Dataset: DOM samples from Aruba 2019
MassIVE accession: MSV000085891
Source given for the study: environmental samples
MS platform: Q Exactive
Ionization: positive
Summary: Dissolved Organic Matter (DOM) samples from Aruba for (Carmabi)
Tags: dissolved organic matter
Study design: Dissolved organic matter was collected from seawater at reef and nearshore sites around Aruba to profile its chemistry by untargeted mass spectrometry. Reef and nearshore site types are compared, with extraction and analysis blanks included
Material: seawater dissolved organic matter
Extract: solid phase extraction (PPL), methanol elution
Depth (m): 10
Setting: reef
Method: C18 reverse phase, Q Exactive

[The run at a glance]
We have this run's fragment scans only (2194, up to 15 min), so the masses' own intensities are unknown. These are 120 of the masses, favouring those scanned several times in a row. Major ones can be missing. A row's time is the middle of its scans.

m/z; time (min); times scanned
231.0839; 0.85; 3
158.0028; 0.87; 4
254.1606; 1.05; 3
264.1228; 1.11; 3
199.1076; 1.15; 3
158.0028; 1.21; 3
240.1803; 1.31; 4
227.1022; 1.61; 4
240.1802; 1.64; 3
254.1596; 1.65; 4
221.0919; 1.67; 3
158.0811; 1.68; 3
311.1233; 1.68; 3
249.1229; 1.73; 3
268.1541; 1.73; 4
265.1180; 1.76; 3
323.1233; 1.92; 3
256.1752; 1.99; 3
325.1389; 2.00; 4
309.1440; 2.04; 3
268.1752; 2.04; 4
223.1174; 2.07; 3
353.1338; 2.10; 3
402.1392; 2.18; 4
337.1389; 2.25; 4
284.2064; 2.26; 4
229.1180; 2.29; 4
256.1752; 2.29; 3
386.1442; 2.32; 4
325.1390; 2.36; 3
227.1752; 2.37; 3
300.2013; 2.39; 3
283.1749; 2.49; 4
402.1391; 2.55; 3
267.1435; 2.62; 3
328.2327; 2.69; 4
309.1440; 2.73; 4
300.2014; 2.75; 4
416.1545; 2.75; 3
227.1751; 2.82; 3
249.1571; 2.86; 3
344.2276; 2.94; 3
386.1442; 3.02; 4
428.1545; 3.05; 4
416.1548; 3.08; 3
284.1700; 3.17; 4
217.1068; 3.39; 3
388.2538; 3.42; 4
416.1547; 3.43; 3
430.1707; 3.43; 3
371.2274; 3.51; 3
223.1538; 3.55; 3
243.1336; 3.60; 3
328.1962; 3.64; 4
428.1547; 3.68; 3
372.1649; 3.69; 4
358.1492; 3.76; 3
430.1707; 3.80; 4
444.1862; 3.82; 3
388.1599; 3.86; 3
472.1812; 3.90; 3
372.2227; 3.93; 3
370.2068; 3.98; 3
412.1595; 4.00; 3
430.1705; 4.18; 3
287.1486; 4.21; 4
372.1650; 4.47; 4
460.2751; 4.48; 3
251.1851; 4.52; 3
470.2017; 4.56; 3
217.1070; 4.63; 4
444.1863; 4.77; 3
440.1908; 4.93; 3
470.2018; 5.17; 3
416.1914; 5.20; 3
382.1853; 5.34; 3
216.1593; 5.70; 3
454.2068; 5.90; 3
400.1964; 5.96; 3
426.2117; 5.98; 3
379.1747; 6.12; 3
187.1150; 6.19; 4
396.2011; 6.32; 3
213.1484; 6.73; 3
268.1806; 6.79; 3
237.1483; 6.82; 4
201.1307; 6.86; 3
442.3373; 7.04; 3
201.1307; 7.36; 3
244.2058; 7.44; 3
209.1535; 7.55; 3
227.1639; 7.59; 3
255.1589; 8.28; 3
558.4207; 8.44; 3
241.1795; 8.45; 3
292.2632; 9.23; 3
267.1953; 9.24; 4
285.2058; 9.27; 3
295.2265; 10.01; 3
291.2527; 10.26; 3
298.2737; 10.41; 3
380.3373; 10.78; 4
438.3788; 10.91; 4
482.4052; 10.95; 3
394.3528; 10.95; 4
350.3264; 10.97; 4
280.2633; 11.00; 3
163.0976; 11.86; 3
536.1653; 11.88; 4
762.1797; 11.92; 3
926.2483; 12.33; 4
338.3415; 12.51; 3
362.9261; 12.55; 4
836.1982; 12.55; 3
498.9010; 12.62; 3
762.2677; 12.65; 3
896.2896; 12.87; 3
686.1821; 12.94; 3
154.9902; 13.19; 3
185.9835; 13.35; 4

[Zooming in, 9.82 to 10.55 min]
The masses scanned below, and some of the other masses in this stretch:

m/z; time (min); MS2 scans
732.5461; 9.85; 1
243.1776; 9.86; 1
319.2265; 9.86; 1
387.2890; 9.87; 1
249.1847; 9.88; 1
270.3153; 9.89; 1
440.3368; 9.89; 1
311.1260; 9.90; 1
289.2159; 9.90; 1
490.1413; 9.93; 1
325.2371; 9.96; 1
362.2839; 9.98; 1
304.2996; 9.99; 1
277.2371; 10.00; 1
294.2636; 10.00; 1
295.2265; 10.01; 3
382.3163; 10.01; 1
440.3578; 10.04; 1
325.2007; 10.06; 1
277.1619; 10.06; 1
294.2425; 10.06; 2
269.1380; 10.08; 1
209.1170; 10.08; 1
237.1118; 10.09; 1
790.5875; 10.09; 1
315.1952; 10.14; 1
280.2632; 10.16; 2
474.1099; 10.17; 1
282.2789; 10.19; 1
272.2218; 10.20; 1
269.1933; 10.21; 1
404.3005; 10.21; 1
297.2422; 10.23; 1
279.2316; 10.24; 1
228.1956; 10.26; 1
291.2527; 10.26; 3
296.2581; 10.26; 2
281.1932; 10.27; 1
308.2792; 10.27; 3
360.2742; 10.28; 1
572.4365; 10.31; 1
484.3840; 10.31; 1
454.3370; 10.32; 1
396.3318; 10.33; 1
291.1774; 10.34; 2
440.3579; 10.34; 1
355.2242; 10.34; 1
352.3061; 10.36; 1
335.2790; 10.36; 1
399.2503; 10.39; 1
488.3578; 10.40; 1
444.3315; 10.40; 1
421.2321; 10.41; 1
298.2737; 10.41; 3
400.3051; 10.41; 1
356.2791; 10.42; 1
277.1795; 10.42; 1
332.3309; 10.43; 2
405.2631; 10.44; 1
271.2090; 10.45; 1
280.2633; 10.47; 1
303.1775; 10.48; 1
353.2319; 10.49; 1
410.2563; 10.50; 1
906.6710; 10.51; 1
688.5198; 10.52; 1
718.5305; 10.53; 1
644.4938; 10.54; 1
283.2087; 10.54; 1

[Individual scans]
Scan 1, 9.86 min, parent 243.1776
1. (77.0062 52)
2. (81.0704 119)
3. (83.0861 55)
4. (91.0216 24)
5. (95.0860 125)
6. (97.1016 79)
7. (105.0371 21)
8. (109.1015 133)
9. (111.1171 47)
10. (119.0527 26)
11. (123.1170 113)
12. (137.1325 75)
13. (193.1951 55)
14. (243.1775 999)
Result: Ion formula C14H27OS+; adduct and structure open. (p = 0.90).
Peaks:
- 77.0062: C2H5OS+
- 81.0704: C6H9+
- 83.0861: C6H11+
- 91.0216: C3H7OS+
- 95.0860: C7H11+
- 97.1016: C7H13+
- 105.0371: C4H9OS+
- 109.1015: C8H13+
- 111.1171: C8H15+
- 119.0527: C5H11OS+
- 123.1170: C9H15+
- 137.1325: C10H17+
- 193.1951: C14H25+ (loss of H2OS)
- 243.1775: precursor

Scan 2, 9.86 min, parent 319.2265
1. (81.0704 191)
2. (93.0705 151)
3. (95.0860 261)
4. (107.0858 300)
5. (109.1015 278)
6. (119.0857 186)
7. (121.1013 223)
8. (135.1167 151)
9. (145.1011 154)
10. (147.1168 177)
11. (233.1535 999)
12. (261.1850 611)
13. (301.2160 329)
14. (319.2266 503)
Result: Ion formula C20H31O3+; adduct and structure open. (p = 1.00).
Peaks:
- 81.0704: C6H9+
- 93.0705: C7H9+
- 95.0860: C7H11+
- 107.0858: C8H11+
- 109.1015: C8H13+
- 119.0857: C9H11+
- 121.1013: C9H13+
- 135.1167: C10H15+
- 145.1011: C11H13+
- 147.1168: C11H15+
- 233.1535: C15H21O2+ (loss of C5H10O)
- 261.1850: C17H25O2+ (loss of C3H6O)
- 301.2160: C20H29O2+ (loss of H2O)
- 319.2266: precursor

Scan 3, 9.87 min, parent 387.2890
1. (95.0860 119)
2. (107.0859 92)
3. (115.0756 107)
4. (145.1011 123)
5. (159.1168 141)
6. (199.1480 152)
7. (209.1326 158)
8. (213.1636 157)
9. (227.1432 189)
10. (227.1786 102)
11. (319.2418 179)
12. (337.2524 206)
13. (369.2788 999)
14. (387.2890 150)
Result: Ion formula C25H39O3+; adduct and structure open. (p = 1.00). Class: Steroids and steroid derivatives.
Peaks:
- 95.0860: C7H11+
- 107.0859: C8H11+
- 115.0756: C6H11O2+
- 145.1011: C11H13+
- 159.1168: C12H15+
- 199.1480: C15H19+
- 209.1326: C16H17+
- 213.1636: C16H21+
- 227.1432: C16H19O+
- 319.2418: C24H31+
- 337.2524: C24H33O+
- 369.2788: C25H37O2+ (loss of H2O)
- 387.2890: precursor

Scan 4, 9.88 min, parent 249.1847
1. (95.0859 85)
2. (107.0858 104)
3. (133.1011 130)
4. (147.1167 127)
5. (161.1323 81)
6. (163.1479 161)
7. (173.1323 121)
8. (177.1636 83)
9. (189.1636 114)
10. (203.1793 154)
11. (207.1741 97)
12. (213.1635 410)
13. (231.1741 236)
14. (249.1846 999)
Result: Ion formula C16H25O2+; adduct and structure open. (p = 1.00).
Peaks:
- 95.0859: C7H11+
- 107.0858: C8H11+
- 133.1011: C10H13+
- 147.1167: C11H15+
- 161.1323: C12H17+ (loss of C4H8O2)
- 163.1479: C12H19+ (loss of C4H6O2)
- 173.1323: C13H17+ (loss of C3H8O2)
- 177.1636: C13H21+ (loss of C3H4O2)
- 189.1636: C14H21+ (loss of C2H4O2)
- 203.1793: C15H23+ (loss of CH2O2)
- 207.1741: C14H23O+ (loss of C2H2O)
- 213.1635: C16H21+ (loss of 2 H2O)
- 231.1741: C16H23O+ (loss of H2O)
- 249.1846: precursor

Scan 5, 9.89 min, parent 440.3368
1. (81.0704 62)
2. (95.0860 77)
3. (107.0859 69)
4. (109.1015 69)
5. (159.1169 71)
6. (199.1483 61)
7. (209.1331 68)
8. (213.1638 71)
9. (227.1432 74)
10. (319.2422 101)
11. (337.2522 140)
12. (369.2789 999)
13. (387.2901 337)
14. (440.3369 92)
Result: Formula C25H42O5, ion [M+NH4]+. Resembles Cholic Acid, Methyl Ester (COC(=O)CCC(C)C1CCC2C3C(O)CC4CC(O)CCC4(C)C3CC(O)C12C) but not peak for peak; possibly an isomer. Compound class: Lipids and lipid-like molecules > Steroids and steroid derivatives.
Peaks:
- 159.1169: C12H15+
- 199.1483: C15H19+
- 209.1331: C16H17+
- 213.1638: C16H21+
- 337.2522: C24H33O+
- 369.2789: C25H37O2+
- 387.2901: C25H39O3+ (loss of 2 H2O + NH3)
- 440.3369: precursor

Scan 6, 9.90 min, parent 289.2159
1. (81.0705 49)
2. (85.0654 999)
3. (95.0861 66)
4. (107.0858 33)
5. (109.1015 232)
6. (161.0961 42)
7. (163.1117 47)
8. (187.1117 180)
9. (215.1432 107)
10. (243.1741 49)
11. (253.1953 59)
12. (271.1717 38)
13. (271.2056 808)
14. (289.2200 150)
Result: Ion formula C19H29O2+; adduct and structure open. (p = 1.00).
Peaks:
- 81.0705: C6H9+
- 85.0654: C5H9O+
- 95.0861: C7H11+
- 109.1015: C8H13+
- 161.0961: C11H13O+
- 163.1117: C11H15O+
- 187.1117: C13H15O+
- 215.1432: C15H19O+ (loss of C4H10O)
- 243.1741: C17H23O+ (loss of C2H6O)
- 253.1953: C19H25+ (loss of 2 H2O)
- 271.2056: C19H27O+ (loss of H2O)
- 289.2200: precursor

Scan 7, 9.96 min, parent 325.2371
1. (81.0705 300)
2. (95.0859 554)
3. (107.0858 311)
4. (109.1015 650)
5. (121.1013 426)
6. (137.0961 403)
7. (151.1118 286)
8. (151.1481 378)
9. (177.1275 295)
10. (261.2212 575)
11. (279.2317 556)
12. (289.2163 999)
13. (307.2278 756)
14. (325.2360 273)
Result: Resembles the [M+H-H2O]+ spectrum of FA 18:2;O3 (m/z 311.2217); the precursor differs by +CH2. That gives C19H33O4+. The link is tentative.
Peaks:
- 81.0705: C6H9+
- 95.0859: C7H11+
- 107.0858: C8H11+
- 109.1015: C8H13+
- 121.1013: C9H13+
- 137.0961: C9H13O+
- 151.1118: C10H15O+
- 177.1275: C12H17O+
- 289.2163: C19H29O2+ (loss of 2 H2O)
- 307.2278: C19H31O3+ (loss of H2O)
- 325.2360: precursor

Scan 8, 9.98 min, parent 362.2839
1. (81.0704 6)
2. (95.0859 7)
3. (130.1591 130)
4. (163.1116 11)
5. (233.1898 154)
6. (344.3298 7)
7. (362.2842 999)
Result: Low-mass fragments fit 130.1591 C8H20N+. No formula scored well. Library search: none.

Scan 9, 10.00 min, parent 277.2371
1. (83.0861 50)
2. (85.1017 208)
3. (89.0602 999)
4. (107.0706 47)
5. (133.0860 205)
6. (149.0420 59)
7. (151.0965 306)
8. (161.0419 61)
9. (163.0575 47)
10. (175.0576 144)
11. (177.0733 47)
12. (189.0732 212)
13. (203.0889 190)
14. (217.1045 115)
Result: Tentatively 2-[2-(2-nonoxyethoxy)ethoxy]ethanol, CCCCCCCCCOCCOCCOCCO (C15H32O4, [M+H]+). (p = 0.69). Class: Organooxygen compounds.
Chance of each structure for C15H32O4 [M+H]+:
- 0.69 2-[2-(2-nonoxyethoxy)ethoxy]ethanol, CCCCCCCCCOCCOCCOCCO
- 0.03 2-[2-[2-(2-methyloctoxy)ethoxy]ethoxy]ethanol, CCCCCCC(C)COCCOCCOCCO
- 0.28 none of these
Peaks:
- 83.0861: C6H11+
- 85.1017: C6H13+
- 107.0706: C4H11O3+
- 151.0965: C6H15O4+

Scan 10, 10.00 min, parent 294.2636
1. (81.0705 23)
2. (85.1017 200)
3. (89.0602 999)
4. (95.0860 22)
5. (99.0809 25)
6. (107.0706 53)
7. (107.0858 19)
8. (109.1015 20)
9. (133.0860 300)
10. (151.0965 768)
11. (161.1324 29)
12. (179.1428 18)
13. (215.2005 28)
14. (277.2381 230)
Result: Appears at about the same time as scan 9, and together they fit one molecule, C15H32O4, as [M+H]+ there and [M+NH4]+ here. The ion is then C15H36NO4+.
Chance of each structure for C15H32O4 [M+NH4]+:
- 0.45 2-[2-(2-nonoxyethoxy)ethoxy]ethanol, CCCCCCCCCOCCOCCOCCO
- 0.04 2-[2-[2-(7-methyloctoxy)ethoxy]ethoxy]ethanol, CC(C)CCCCCCOCCOCCOCCO
- 0.51 none of these
Peaks:
- 85.1017: C6H13+
- 107.0706: C4H11O3+
- 151.0965: C6H15O4+
- 277.2381: C15H33O4+ (loss of NH3)

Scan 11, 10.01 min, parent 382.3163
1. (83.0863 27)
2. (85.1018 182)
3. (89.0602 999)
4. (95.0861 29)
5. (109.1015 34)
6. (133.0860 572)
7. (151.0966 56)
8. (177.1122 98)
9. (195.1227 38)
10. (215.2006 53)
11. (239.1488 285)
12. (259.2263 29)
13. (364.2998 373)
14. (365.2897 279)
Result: Ion C19H44NO6+, likely [M+NH4]+ of C19H40O6; structure open. (p = 0.98). Class: Organooxygen compounds.
Peaks:
- 85.1018: C6H13+
- 89.0602: C4H9O2+
- 133.0860: C6H13O3+
- 151.0966: C6H15O4+
- 177.1122: C8H17O4+
- 239.1488: C10H23O6+
- 365.2897: C19H41O6+ (loss of NH3)

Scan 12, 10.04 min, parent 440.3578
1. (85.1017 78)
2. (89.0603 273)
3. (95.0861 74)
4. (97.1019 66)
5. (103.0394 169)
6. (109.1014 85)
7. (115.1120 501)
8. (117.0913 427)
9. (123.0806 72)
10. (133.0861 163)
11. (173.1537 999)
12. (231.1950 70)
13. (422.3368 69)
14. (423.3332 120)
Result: Ion C22H50NO7+, likely [M+NH4]+ of C22H46O7; structure open. (p = 0.99). Class: Organooxygen compounds.
Chance of each structure for C22H46O7 [M+NH4]+:
- 0.24 CCCCOCC(C)OCC(C)OCC(C)OCC(C)OCC(C)OCC(C)O
- 0.07 CCCCOC(C)COC(C)COC(C)COC(C)COC(C)COC(C)CO
- 0.69 none of these
Peaks:
- 85.1017: C6H13+
- 89.0603: C4H9O2+
- 95.0861: C7H11+
- 97.1019: C7H13+
- 103.0394: C4H7O3+
- 109.1014: C8H13+
- 115.1120: C7H15O+
- 117.0913: C6H13O2+
- 123.0806: C8H11O+
- 133.0861: C6H13O3+
- 173.1537: C10H21O2+
- 231.1950: C13H27O3+
- 423.3332: C22H47O7+ (loss of NH3)

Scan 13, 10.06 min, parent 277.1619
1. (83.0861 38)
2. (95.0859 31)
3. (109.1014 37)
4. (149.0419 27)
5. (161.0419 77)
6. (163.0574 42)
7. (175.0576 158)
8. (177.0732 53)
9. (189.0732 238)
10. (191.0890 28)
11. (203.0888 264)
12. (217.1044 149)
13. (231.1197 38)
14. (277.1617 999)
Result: Ion formula C17H25OS+; adduct and structure open. (p = 0.91).
Peaks:
- 83.0861: C6H11+
- 95.0859: C7H11+
- 109.1014: C8H13+
- 149.0419: C9H9S+
- 161.0419: C10H9S+
- 163.0574: C10H11S+
- 175.0576: C11H11S+
- 177.0732: C11H13S+
- 189.0732: C12H13S+ (loss of C5H12O)
- 191.0890: C12H15S+ (loss of C5H10O)
- 203.0888: C13H15S+ (loss of C4H10O)
- 217.1044: C14H17S+ (loss of C3H8O)
- 231.1197: C15H19S+ (loss of C2H6O)
- 277.1617: precursor

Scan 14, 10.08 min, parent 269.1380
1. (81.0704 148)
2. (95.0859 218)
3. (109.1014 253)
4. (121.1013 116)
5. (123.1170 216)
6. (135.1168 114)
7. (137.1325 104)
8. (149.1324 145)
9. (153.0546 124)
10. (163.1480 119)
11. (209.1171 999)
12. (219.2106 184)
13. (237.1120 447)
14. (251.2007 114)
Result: Ion C14H21O5+, likely [M+H]+ of C14H20O5; structure open. (p = 0.96).
Peaks:
- 81.0704: C6H9+
- 95.0859: C7H11+
- 109.1014: C8H13+
- 121.1013: C9H13+
- 123.1170: C9H15+
- 135.1168: C10H15+
- 137.1325: C10H17+
- 149.1324: C11H17+
- 153.0546: C8H9O3+
- 163.1480: C12H19+
- 209.1171: C12H17O3+ (loss of C2H4O2)
- 237.1120: C13H17O4+ (loss of CH4O)

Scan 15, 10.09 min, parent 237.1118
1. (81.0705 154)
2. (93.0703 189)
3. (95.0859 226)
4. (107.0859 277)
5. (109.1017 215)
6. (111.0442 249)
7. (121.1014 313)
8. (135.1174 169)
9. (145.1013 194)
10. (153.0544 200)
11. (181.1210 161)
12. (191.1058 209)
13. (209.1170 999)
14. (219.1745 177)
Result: Ion formula C13H17O4+; adduct and structure open. (p = 0.99).
Chance of each structure for C13H16O4 [M+H]+:
- 0.11 CC1(C)CC(=O)C2=C(C1)OC1OC(=O)CC21C
- 0.06 CC1(C)CC(=O)C2=C(C1)OC1(CCC(=O)O1)C2
- 0.83 none of these
Peaks:
- 81.0705: C6H9+
- 93.0703: C7H9+
- 95.0859: C7H11+
- 107.0859: C8H11+
- 109.1017: C8H13+
- 111.0442: C6H7O2+
- 121.1014: C9H13+
- 135.1174: C10H15+
- 145.1013: C11H13+ (loss of C2H4O4)
- 153.0544: C8H9O3+ (loss of C5H8O)
- 209.1170: C12H17O3+ (loss of CO)

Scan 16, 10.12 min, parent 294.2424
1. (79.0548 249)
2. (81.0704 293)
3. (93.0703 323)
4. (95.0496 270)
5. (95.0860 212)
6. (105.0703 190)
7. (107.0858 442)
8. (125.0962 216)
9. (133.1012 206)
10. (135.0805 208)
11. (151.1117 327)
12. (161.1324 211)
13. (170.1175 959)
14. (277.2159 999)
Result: Ion formula C18H32NO2+; adduct and structure open. (p = 0.98).
Peaks:
- 79.0548: C6H7+
- 81.0704: C6H9+
- 93.0703: C7H9+
- 95.0496: C6H7O+
- 95.0860: C7H11+
- 105.0703: C8H9+
- 107.0858: C8H11+
- 125.0962: C8H13O+
- 133.1012: C10H13+
- 135.0805: C9H11O+
- 151.1117: C10H15O+
- 161.1324: C12H17+
- 170.1175: C9H16NO2+
- 277.2159: C18H29O2+ (loss of NH3)

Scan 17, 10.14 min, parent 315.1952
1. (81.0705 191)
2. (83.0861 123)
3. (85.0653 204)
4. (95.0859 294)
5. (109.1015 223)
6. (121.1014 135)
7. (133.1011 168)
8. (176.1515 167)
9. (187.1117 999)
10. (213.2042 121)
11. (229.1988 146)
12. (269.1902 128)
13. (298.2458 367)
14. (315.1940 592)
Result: Ion formula C20H27O3+; adduct and structure open. (p = 0.99).
Peaks:
- 81.0705: C6H9+
- 83.0861: C6H11+
- 85.0653: C5H9O+
- 95.0859: C7H11+
- 109.1015: C8H13+
- 121.1014: C9H13+
- 133.1011: C10H13+
- 187.1117: C13H15O+
- 269.1902: C19H25O+ (loss of CH2O2)
- 315.1940: precursor

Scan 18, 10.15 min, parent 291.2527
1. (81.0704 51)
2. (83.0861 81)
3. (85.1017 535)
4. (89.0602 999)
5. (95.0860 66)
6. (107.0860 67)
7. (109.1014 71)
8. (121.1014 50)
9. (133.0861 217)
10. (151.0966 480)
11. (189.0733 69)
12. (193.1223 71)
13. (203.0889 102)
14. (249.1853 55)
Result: Ion C16H35O4+, likely [M+H]+ of C16H34O4; structure open. (p = 0.94). Class: Organooxygen compounds.
Peaks:
- 81.0704: C6H9+
- 83.0861: C6H11+
- 85.1017: C6H13+
- 95.0860: C7H11+
- 107.0860: C8H11+
- 109.1014: C8H13+
- 121.1014: C9H13+
- 151.0966: C6H15O4+

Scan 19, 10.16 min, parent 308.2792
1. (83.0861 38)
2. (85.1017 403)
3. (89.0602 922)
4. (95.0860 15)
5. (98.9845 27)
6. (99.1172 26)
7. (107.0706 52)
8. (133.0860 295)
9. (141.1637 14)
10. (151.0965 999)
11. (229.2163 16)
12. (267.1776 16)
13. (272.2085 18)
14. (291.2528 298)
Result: Elutes with scan 18, and the two masses fit one molecule, C16H34O4, as [M+H]+ there and [M+NH4]+ here. Tentatively 2-[2-(2-decoxyethoxy)ethoxy]ethanol, CCCCCCCCCCOCCOCCOCCO or a related isomer (C16H34O4, [M+NH4]+). (p = 0.56). Class: Organooxygen compounds.
Peaks:
- 85.1017: C6H13+
- 107.0706: C4H11O3+
- 151.0965: C6H15O4+
- 291.2528: C16H35O4+ (loss of NH3)

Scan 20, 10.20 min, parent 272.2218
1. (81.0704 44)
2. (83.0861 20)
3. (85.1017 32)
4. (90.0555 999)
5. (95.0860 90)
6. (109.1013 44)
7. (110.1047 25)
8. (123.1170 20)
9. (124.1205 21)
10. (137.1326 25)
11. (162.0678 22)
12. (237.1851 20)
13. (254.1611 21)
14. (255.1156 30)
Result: Level 3: C15H29NO3 | [M+H]+ | CCCCCCCCCCCC(=O)NC(C)C(=O)O or isomer Alternative with the same formula: N-Dodecanoyl-N-methylglycine.
Peaks:
- 81.0704: C6H9+
- 83.0861: C6H11+
- 85.1017: C6H13+
- 90.0555: C3H8NO2+
- 95.0860: C7H11+
- 109.1013: C8H13+
- 123.1170: C9H15+

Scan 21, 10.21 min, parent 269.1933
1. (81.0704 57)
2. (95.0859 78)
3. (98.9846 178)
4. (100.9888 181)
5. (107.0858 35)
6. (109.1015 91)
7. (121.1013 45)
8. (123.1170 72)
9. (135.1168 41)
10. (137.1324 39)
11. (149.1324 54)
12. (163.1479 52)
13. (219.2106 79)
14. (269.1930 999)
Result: Low-mass fragments fit 163.1479 C12H19+, 149.1324 C11H17+, 137.1324 C10H17+, 135.1168 C10H15+, 123.1170 C9H15+, 121.1013 C9H13+, 109.1015 C8H13+, 107.0858 C8H11+, 95.0859 C7H11+, 81.0704 C6H9+. No formula scored well. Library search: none.

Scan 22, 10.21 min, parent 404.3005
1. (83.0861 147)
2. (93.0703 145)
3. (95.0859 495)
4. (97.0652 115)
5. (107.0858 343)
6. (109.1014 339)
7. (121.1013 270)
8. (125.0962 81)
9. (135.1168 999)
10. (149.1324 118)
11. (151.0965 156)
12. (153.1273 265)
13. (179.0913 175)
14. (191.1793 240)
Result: Ion C21H42NO6+, likely [M+NH4]+ of C21H38O6; structure open. (p = 0.96).
Peaks:
- 83.0861: C6H11+
- 93.0703: C7H9+
- 95.0859: C7H11+
- 97.0652: C6H9O+
- 107.0858: C8H11+
- 109.1014: C8H13+
- 121.1013: C9H13+
- 125.0962: C8H13O+
- 135.1168: C10H15+
- 149.1324: C11H17+
- 151.0965: C6H15O4+
- 153.1273: C10H17O+
- 179.0913: C7H15O5+
- 191.1793: C14H23+

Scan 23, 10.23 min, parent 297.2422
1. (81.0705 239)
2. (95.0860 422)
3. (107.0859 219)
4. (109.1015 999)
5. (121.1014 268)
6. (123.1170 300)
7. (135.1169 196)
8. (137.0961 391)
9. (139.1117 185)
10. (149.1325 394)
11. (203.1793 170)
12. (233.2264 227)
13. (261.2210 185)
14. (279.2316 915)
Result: Ion C18H33O3+, likely [M+H]+ of C18H32O3; structure open. (p = 0.75).
Peaks:
- 81.0705: C6H9+
- 95.0860: C7H11+
- 107.0859: C8H11+
- 109.1015: C8H13+
- 121.1014: C9H13+
- 123.1170: C9H15+
- 135.1169: C10H15+
- 137.0961: C9H13O+
- 139.1117: C9H15O+
- 149.1325: C11H17+
- 203.1793: C15H23+
- 233.2264: C17H29+ (loss of CH2O2 + H2O)
- 261.2210: C18H29O+ (loss of 2 H2O)
- 279.2316: C18H31O2+ (loss of H2O)

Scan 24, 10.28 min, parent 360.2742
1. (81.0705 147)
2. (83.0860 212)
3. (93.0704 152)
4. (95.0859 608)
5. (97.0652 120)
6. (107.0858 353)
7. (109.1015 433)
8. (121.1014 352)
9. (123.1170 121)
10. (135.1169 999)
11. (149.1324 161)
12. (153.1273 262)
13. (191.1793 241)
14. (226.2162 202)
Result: Ion formula C19H38NO5+; adduct and structure open. (p = 1.00).
Peaks:
- 81.0705: C6H9+
- 83.0860: C6H11+
- 93.0704: C7H9+
- 95.0859: C7H11+
- 97.0652: C6H9O+
- 107.0858: C8H11+
- 109.1015: C8H13+
- 121.1014: C9H13+
- 123.1170: C9H15+
- 135.1169: C10H15+
- 149.1324: C11H17+
- 153.1273: C10H17O+
- 191.1793: C14H23+
- 226.2162: C14H28NO+

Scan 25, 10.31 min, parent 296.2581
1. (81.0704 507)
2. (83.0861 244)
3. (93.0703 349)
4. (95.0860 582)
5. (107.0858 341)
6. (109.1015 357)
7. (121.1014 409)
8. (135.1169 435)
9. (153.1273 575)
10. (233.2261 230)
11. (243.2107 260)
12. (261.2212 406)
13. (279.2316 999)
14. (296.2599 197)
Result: Ion formula C18H34NO2+; adduct and structure open. (p = 1.00).
Peaks:
- 81.0704: C6H9+
- 83.0861: C6H11+
- 93.0703: C7H9+
- 95.0860: C7H11+
- 107.0858: C8H11+
- 109.1015: C8H13+
- 121.1014: C9H13+
- 135.1169: C10H15+
- 153.1273: C10H17O+
- 233.2261: C17H29+ (loss of CH5NO2)
- 243.2107: C18H27+ (loss of 2 H2O + NH3)
- 261.2212: C18H29O+ (loss of H2O + NH3)
- 279.2316: C18H31O2+ (loss of NH3)
- 296.2599: precursor

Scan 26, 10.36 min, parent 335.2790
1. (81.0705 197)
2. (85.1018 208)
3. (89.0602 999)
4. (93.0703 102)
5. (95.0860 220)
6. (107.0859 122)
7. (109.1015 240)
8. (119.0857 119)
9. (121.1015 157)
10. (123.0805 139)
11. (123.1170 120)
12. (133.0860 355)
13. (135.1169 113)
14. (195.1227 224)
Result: Ion C18H39O5+, likely [M+H]+ of C18H38O5; structure open. (p = 0.90). Class: Organooxygen compounds.
Peaks:
- 81.0705: C6H9+
- 85.1018: C6H13+
- 93.0703: C7H9+
- 95.0860: C7H11+
- 107.0859: C8H11+
- 109.1015: C8H13+
- 119.0857: C9H11+
- 121.1015: C9H13+
- 123.0805: C8H11O+
- 123.1170: C9H15+
- 135.1169: C10H15+
- 195.1227: C8H19O5+

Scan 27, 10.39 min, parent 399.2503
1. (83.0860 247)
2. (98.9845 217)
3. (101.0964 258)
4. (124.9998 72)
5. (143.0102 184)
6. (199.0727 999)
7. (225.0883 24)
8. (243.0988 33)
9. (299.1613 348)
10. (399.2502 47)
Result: [M+H]+ of C18H39O7P: Tri(butoxyethyl)phosphate, CCCCOCCOP(=O)(OCCOCCCC)OCCOCCCC. (p = 0.90). Class: Organic phosphoric acids and derivatives.
Chance of each structure for C18H39O7P [M+H]+:
- 0.90 Tri(butoxyethyl)phosphate, CCCCOCCOP(=O)(OCCOCCCC)OCCOCCCC
- 0.10 none of these
Peaks:
- 83.0860: C6H11+
- 98.9845: H4O4P+
- 101.0964: C6H13O+
- 124.9998: C2H6O4P+
- 143.0102: C2H8O5P+
- 199.0727: C6H16O5P+
- 299.1613: C12H28O6P+
- 399.2502: precursor

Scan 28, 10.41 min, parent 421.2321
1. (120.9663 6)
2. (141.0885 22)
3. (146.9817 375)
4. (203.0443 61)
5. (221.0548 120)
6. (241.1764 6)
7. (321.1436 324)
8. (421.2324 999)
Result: Comes out with scan 27, and together they fit one molecule, C18H39O7P, as [M+H]+ there and [M+Na]+ here. That would make the ion C18H39NaO7P+.
Chance of each structure for C18H39O7P [M+Na]+:
- 0.17 Tri(butoxyethyl)phosphate, CCCCOCCOP(=O)(OCCOCCCC)OCCOCCCC
- 0.83 none of these
Peaks:
- 141.0885: C6H14NaO2+
- 146.9817: C2H5NaO4P+
- 203.0443: C6H13NaO4P+
- 221.0548: C6H15NaO5P+
- 321.1436: C12H27NaO6P+
- 421.2324: precursor

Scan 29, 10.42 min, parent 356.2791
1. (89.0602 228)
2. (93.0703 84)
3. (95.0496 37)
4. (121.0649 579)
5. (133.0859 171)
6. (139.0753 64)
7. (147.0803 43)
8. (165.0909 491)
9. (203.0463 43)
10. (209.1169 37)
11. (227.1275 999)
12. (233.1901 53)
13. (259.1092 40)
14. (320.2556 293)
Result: Ion formula C20H38NO4+; adduct and structure open. (p = 1.00).
Peaks:
- 93.0703: C7H9+
- 121.0649: C8H9O+
- 139.0753: C8H11O2+
- 147.0803: C10H11O+
- 165.0909: C10H13O2+
- 227.1275: C12H19O4+

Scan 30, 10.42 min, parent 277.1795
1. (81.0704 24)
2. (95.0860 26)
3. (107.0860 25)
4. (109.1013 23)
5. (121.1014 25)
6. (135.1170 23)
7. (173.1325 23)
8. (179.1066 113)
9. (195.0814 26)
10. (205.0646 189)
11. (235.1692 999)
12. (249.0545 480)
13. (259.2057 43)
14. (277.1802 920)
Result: Ion formula C17H25O3+; adduct and structure open. (p = 1.00).
Peaks:
- 179.1066: C11H15O2+ (loss of C6H10O)
- 235.1692: C15H23O2+ (loss of C2H2O)
- 277.1802: precursor

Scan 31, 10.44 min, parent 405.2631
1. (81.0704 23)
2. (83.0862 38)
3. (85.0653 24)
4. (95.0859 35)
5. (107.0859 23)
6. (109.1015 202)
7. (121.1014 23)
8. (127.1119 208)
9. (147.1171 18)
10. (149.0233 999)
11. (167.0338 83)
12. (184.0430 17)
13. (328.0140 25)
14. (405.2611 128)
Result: Ion formula C24H37O5+; adduct and structure open. (p = 1.00). Class: Benzene and substituted derivatives.
Peaks:
- 109.1015: C8H13+
- 127.1119: C8H15O+
- 149.0233: C8H5O3+
- 167.0338: C8H7O4+
- 405.2611: precursor

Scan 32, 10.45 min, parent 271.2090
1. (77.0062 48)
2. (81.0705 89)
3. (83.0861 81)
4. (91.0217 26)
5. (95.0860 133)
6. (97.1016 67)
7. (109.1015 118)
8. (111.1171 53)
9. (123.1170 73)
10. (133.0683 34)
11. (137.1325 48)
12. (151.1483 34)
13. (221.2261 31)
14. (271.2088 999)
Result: Ion C16H31OS+, likely [M+H]+ of C16H30OS; structure open. (p = 0.88).
Peaks:
- 77.0062: C2H5OS+
- 81.0705: C6H9+
- 83.0861: C6H11+
- 91.0217: C3H7OS+
- 95.0860: C7H11+
- 97.1016: C7H13+
- 109.1015: C8H13+
- 111.1171: C8H15+
- 123.1170: C9H15+
- 133.0683: C6H13OS+
- 137.1325: C10H17+
- 151.1483: C11H19+
- 221.2261: C16H29+ (loss of H2OS)
- 271.2088: precursor

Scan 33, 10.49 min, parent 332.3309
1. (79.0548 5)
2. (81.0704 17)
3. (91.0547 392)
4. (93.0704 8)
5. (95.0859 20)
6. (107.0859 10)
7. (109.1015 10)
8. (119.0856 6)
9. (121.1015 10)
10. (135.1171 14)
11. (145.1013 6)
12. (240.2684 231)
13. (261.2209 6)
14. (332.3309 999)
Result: Ion formula C23H42N+; adduct and structure open. (p = 1.00). Class: Benzene and substituted derivatives.
Peaks:
- 81.0704: C6H9+
- 91.0547: C7H7+
- 95.0859: C7H11+
- 240.2684: C16H34N+ (loss of C7H8)
- 332.3309: precursor

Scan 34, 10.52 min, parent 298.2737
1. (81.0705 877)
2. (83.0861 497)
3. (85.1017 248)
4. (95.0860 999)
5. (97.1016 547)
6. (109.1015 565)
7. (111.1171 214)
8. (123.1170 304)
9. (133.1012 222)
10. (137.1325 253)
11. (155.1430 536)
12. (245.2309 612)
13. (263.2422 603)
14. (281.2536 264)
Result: Ion formula C18H36NO2+; adduct and structure open. (p = 1.00). Class: Fatty Acyls.
Peaks:
- 81.0705: C6H9+
- 83.0861: C6H11+
- 85.1017: C6H13+
- 95.0860: C7H11+
- 97.1016: C7H13+
- 109.1015: C8H13+
- 111.1171: C8H15+
- 123.1170: C9H15+
- 133.1012: C10H13+
- 137.1325: C10H17+
- 155.1430: C10H19O+

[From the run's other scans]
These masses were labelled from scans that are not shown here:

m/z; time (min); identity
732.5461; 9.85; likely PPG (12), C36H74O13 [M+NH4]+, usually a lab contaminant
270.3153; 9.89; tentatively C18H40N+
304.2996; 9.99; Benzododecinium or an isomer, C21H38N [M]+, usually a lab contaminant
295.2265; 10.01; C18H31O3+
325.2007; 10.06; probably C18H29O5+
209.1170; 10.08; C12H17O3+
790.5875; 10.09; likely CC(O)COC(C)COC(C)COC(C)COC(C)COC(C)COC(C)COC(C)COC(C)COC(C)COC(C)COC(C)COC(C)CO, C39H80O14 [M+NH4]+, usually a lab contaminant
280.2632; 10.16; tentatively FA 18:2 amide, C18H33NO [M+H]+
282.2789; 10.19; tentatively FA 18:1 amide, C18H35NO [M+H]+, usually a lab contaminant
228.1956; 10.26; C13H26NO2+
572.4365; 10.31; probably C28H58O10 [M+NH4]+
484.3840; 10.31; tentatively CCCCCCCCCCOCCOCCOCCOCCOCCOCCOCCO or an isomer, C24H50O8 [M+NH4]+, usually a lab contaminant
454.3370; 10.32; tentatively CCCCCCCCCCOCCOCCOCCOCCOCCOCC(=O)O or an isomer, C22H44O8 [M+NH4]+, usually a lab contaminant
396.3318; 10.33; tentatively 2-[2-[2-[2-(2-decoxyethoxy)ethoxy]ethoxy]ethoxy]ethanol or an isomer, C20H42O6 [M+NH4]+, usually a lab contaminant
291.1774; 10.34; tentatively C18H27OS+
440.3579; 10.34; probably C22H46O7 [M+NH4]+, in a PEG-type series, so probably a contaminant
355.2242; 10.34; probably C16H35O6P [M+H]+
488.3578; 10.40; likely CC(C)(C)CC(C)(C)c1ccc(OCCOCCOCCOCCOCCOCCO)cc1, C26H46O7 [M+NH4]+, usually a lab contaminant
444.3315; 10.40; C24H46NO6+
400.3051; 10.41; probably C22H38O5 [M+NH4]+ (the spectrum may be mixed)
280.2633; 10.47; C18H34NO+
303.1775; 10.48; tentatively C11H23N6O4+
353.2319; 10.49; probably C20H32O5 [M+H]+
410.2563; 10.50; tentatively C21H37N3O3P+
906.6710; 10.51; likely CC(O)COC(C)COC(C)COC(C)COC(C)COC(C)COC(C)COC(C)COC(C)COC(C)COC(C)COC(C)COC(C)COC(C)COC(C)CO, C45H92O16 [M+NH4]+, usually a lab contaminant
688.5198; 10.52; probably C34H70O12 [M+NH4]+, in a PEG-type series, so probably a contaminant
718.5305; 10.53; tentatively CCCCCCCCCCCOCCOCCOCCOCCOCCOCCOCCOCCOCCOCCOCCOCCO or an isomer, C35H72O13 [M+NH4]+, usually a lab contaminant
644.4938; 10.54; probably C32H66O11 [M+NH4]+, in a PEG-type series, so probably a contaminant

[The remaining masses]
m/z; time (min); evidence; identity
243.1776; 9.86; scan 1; C14H27OS+
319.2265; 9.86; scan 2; C20H31O3+
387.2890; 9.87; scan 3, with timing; probably [M+H-2H2O]+ of the molecule that gives 440.3368 (tentatively Cholic Acid, Methyl Ester or an isomer)
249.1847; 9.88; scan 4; C16H25O2+
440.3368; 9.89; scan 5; tentatively Cholic Acid, Methyl Ester or an isomer, C25H42O5 [M+NH4]+
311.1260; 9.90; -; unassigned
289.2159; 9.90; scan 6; C19H29O2+
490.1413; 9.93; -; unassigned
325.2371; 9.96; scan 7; C19H33O4+
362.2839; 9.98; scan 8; unassigned
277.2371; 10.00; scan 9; tentatively 2-[2-(2-nonoxyethoxy)ethoxy]ethanol, C15H32O4 [M+H]+, usually a lab contaminant
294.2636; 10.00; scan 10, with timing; probably [M+NH4]+ of the molecule that gives 277.2371 (tentatively 2-[2-(2-nonoxyethoxy)ethoxy]ethanol), usually a lab contaminant
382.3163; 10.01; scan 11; probably C19H40O6 [M+NH4]+
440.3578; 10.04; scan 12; probably C22H46O7 [M+NH4]+, in a PEG-type series, so probably a contaminant
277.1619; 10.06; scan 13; C17H25OS+
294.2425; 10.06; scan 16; C18H32NO2+
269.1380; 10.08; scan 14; probably C14H20O5 [M+H]+
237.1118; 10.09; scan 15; C13H17O4+
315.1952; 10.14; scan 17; C20H27O3+
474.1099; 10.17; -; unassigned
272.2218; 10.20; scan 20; tentatively CCCCCCCCCCCC(=O)NC(C)C(=O)O or an isomer, C15H29NO3 [M+H]+
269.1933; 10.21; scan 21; unassigned
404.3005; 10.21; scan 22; probably C21H38O6 [M+NH4]+
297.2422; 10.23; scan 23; probably C18H32O3 [M+H]+
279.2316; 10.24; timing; probably [M+H-H2O]+ of the molecule that gives 297.2422 (C18H32O3)
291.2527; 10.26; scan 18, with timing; probably [M+H]+ of the molecule that gives 308.2792 (tentatively 2-[2-(2-decoxyethoxy)ethoxy]ethanol or an isomer), usually a lab contaminant
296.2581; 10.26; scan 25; C18H34NO2+
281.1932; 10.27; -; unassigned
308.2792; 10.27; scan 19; tentatively 2-[2-(2-decoxyethoxy)ethoxy]ethanol or an isomer, C16H34O4 [M+NH4]+, usually a lab contaminant
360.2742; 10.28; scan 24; C19H38NO5+
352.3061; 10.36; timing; probably [M+NH4]+ of the molecule that gives 335.2790 (C18H38O5)
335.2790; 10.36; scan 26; probably C18H38O5 [M+H]+
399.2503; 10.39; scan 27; Tri(butoxyethyl)phosphate, C18H39O7P [M+H]+, usually a lab contaminant
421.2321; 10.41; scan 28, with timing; probably [M+Na]+ of the molecule that gives 399.2503 (Tri(butoxyethyl)phosphate), usually a lab contaminant
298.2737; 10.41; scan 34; C18H36NO2+
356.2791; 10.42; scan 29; C20H38NO4+
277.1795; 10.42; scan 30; C17H25O3+
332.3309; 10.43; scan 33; C23H42N+
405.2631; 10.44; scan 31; C24H37O5+
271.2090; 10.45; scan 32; probably C16H30OS [M+H]+
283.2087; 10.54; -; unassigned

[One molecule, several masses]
- At 9.89 min, 2 masses probably come from one molecule, tentatively Cholic Acid, Methyl Ester or an isomer (C25H42O5): 440.3368 [M+NH4]+ and 387.2890 [M+H-2H2O]+.
- At 10.00 min, 2 masses probably come from one molecule, tentatively 2-[2-(2-nonoxyethoxy)ethoxy]ethanol (C15H32O4), usually a lab contaminant: 277.2371 [M+H]+ and 294.2636 [M+NH4]+.
- At 10.23 min, 2 masses probably come from one molecule, C18H32O3: 297.2422 [M+H]+ and 279.2316 [M+H-H2O]+.
- At 10.27 min, 2 masses probably come from one molecule, tentatively 2-[2-(2-decoxyethoxy)ethoxy]ethanol or an isomer (C16H34O4), usually a lab contaminant: 308.2792 [M+NH4]+ and 291.2527 [M+H]+.
- At 10.36 min, 2 masses probably come from one molecule, C18H38O5: 335.2790 [M+H]+ and 352.3061 [M+NH4]+.
- At 10.39 min, 2 masses probably come from one molecule, Tri(butoxyethyl)phosphate (C18H39O7P), usually a lab contaminant: 399.2503 [M+H]+ and 421.2321 [M+Na]+.